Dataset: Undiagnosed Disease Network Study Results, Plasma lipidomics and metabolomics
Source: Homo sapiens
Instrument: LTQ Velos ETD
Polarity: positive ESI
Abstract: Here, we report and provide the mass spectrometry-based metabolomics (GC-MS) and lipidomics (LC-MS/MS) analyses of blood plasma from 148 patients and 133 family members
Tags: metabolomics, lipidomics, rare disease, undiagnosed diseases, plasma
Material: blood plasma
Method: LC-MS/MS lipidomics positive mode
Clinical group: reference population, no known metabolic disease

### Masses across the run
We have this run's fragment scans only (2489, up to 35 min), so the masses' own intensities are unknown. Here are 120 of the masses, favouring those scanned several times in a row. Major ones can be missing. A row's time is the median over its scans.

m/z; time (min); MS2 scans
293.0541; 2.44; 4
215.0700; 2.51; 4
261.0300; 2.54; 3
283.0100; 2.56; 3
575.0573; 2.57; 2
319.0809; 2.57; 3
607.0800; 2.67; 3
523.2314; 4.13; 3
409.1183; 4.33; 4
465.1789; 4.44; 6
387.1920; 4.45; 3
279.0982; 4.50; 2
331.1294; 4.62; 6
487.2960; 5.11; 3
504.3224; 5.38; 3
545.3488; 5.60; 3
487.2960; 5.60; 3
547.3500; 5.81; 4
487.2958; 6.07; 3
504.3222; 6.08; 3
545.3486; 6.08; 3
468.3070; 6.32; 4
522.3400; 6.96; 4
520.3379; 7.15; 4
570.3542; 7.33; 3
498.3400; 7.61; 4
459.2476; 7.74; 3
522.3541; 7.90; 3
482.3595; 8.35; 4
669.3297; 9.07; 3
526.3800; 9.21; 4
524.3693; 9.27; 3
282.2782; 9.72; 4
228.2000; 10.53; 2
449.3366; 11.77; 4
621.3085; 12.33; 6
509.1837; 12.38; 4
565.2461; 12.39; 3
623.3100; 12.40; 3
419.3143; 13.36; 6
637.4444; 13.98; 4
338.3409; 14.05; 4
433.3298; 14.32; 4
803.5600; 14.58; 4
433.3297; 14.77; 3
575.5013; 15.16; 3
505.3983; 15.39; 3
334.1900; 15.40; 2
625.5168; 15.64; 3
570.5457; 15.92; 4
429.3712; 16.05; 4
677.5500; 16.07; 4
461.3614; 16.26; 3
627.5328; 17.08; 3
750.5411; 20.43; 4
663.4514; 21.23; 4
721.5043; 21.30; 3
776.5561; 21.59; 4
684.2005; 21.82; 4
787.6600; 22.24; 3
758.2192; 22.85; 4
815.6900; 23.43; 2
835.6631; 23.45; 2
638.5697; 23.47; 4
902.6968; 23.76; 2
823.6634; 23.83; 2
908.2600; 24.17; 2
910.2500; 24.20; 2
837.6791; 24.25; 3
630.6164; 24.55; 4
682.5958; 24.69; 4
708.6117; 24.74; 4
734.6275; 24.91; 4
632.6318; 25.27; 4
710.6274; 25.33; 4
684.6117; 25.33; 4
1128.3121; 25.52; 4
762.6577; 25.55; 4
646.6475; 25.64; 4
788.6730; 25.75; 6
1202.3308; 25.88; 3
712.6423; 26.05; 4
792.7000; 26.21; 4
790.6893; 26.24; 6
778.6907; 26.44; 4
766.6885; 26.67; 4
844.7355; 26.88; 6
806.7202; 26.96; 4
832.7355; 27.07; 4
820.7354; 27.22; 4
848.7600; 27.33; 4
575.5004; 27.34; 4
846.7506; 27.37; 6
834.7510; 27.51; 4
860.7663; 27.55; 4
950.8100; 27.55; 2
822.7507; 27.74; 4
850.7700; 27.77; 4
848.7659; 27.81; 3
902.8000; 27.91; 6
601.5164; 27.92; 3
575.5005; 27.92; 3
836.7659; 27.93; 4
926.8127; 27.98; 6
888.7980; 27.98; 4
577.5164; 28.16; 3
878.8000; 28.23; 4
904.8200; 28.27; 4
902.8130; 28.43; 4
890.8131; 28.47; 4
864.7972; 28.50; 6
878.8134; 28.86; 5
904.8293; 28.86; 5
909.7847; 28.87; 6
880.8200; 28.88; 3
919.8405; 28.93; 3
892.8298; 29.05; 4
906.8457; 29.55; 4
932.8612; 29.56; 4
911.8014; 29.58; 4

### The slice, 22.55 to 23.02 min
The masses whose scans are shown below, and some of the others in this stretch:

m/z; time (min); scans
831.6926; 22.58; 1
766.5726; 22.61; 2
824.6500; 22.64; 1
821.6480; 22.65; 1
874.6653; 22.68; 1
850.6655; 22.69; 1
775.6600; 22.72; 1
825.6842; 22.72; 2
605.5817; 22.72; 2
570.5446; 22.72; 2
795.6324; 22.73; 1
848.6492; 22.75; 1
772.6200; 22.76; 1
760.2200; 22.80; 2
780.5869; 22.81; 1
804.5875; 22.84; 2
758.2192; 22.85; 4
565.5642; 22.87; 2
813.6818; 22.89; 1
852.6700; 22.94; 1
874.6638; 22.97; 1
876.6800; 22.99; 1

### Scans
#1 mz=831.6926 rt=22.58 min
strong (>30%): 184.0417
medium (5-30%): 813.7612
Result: Tentative composition C47H96N2O7P+. This ion alone may not settle the call. Some main peaks are unassigned, so the spectrum may be mixed.

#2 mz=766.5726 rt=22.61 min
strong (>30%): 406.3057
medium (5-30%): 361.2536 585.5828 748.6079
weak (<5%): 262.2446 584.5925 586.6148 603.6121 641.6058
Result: Tentative composition C44H81NO7P+. Likely class: Glycerophospholipids.
Peak assignments: 585.5828 C40H75NO+•; 406.3057 C21H45NO4P+

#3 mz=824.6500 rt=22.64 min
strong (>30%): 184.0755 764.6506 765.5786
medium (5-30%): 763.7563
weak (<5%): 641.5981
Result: Ion C48H91NO7P+, likely [M+H]+ of C48H90NO7P; structure open. Likely class: Glycerophospholipids.
Peak assignments: 765.5786 C45H82O7P+; 184.0755 C12H10NO+

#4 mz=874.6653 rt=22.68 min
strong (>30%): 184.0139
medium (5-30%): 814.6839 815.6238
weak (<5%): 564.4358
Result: Tentative composition C52H93NO7P+. A better scan would help confirm this.

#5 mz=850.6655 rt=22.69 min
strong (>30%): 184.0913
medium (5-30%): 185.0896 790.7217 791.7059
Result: Tentative composition C50H93NO7P+. A better scan would help confirm this. Some main peaks are unassigned, so the spectrum may be mixed.

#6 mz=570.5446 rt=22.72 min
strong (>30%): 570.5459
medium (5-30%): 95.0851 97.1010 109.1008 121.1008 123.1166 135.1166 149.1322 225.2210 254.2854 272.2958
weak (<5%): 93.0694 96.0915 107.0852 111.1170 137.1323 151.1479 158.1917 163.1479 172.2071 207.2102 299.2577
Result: Tentative composition C35H72NO4+. A better scan would help confirm this.
Peak assignments: 570.5459 C35H72NO4+ (precursor); 299.2577 C18H35O3+; 225.2210 C15H29O+; 207.2102 C15H27+; 163.1479 C12H19+; 151.1479 C11H19+; 149.1322 C11H17+; 137.1323 C10H17+; 135.1166 C10H15+; 123.1166 C9H15+; 121.1008 C9H13+; 111.1170 C8H15+; 109.1008 C8H13+; 107.0852 C8H11+; 97.1010 C7H13+; 95.0851 C7H11+; 93.0694 C7H9+

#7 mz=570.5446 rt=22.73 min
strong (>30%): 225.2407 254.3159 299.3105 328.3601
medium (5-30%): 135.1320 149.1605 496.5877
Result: Tentative composition C35H72NO4+. A better scan would help confirm this.

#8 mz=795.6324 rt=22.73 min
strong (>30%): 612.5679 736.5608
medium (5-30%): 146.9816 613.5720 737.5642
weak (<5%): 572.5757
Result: Ion C44H89N2NaO6P+, likely [M+Na]+ of C44H89N2O6P; structure open. Likely class: Sphingolipids.
Peak assignments: 736.5608 C41H80NNaO6P+; 146.9816 C2H5NaO4P+

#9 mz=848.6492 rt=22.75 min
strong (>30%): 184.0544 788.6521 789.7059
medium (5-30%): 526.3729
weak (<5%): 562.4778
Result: Composition C50H91NO7P+; not identified further. A better scan would help confirm this. Some main peaks are unassigned, so the spectrum may be mixed.

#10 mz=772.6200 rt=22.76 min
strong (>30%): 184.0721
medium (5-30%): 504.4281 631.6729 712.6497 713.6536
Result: Lipid: PC O-36:2 (C44H86NO7P, [M+H]+). Only the total of carbons and double bonds is known.
Peak assignments: 184.0721 C5H15NO4P+

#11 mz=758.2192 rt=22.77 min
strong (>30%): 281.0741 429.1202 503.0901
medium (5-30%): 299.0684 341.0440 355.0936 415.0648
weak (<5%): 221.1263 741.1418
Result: Likely siloxane background ion. A better scan would help confirm this.

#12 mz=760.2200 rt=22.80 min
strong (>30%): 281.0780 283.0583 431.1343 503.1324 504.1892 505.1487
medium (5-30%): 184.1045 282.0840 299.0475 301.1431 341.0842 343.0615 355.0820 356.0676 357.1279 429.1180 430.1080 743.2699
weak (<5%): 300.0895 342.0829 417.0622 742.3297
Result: Likely siloxane background ion. A better scan would help confirm this.

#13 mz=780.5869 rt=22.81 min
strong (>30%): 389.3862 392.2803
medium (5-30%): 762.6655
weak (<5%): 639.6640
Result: Composition C45H83NO7P+; not identified further. A better scan would help confirm this.

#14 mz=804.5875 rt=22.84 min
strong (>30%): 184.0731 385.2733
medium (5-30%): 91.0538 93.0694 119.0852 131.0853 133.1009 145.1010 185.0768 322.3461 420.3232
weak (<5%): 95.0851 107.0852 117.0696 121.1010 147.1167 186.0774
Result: Composition C47H83NO7P+; not identified further. Likely class: Glycerophospholipids.
Peak assignments: 420.3232 C22H47NO4P+; 385.2733 C25H37O3+; 322.3461 C22H44N+; 184.0731 C5H15NO4P+; 145.1010 C11H13+; 133.1009 C10H13+; 131.0853 C10H11+; 121.1010 C9H13+; 119.0852 C9H11+; 107.0852 C8H11+; 95.0851 C7H11+; 93.0694 C7H9+; 91.0538 C7H7+

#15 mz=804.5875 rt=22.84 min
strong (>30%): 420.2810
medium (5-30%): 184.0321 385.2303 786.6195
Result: Composition C47H83NO7P+; not identified further. Likely class: Glycerophospholipids. A better scan would help confirm this.

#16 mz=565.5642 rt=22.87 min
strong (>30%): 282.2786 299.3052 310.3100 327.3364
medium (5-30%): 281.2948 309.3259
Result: Likely N-[2-(hexadecanoylamino)ethyl]octadecanamide, CCCCCCCCCCCCCCCCCC(=O)NCCNC(=O)CCCCCCCCCCCCCCC or a close isomer (C36H72N2O2, [M+H]+). Likely class: Fatty Acyls.
Peak assignments: 327.3364 C20H43N2O+; 310.3100 C20H40NO+; 309.3259 C20H41N2+; 299.3052 C18H39N2O+; 282.2786 C18H36NO+; 281.2948 C18H37N2+

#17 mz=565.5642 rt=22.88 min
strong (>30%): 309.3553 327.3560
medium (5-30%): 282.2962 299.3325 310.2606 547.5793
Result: Composition C36H73N2O2+; not identified further. A better scan would help confirm this. Some main peaks are unassigned, so the spectrum may be mixed.

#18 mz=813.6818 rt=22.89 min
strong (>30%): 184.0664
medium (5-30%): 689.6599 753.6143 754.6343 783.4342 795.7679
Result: Tentative composition C47H94N2O6P+. A better scan would help confirm this.

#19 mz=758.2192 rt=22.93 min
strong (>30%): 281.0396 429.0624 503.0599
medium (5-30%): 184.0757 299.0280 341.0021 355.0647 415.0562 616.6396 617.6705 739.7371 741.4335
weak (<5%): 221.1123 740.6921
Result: Likely siloxane background ion. A better scan would help confirm this.

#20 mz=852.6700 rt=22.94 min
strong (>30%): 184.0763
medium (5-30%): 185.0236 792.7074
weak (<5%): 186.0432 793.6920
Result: Tentative composition C50H93NO7P+. What was isolated is the M+2 isotope of that ion.

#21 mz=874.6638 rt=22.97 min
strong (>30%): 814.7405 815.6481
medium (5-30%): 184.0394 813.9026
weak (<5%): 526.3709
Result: Tentative composition C52H93NO7P+. A better scan would help confirm this. Some main peaks are unassigned, so the spectrum may be mixed.

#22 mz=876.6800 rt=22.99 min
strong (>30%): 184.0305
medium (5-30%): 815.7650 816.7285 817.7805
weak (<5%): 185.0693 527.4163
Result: Likely the lipid PC O-44:6 (C52H94NO7P, [M+H]+). A better scan would help confirm this.

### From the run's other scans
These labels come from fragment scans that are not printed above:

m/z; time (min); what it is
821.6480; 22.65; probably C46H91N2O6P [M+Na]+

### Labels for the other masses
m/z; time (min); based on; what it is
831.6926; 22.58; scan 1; tentatively C47H96N2O7P+ (the spectrum may be mixed)
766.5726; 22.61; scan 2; tentatively C44H81NO7P+
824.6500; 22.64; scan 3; probably C48H90NO7P [M+H]+
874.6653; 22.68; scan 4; tentatively C52H93NO7P+
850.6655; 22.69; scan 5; tentatively C50H93NO7P+ (the spectrum may be mixed)
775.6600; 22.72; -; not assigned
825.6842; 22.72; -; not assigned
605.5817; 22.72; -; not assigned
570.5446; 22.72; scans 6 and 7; tentatively C35H72NO4+
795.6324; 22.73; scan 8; probably C44H89N2O6P [M+Na]+
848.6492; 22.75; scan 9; probably C50H91NO7P+ (the spectrum may be mixed)
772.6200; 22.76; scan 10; PC O-36:2, C44H86NO7P [M+H]+
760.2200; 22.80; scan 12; probably a siloxane background ion
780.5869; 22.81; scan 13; probably C45H83NO7P+
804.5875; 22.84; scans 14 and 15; C47H83NO7P+
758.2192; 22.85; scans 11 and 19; probably a siloxane background ion
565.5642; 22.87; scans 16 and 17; likely N-[2-(hexadecanoylamino)ethyl]octadecanamide or an isomer, C36H72N2O2 [M+H]+, usually a lab contaminant
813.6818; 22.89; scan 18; tentatively C47H94N2O6P+
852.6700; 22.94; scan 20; perhaps an isotope peak of C50H93NO7P+
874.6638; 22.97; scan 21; tentatively C52H93NO7P+ (the spectrum may be mixed)
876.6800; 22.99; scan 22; likely PC O-44:6, C52H94NO7P [M+H]+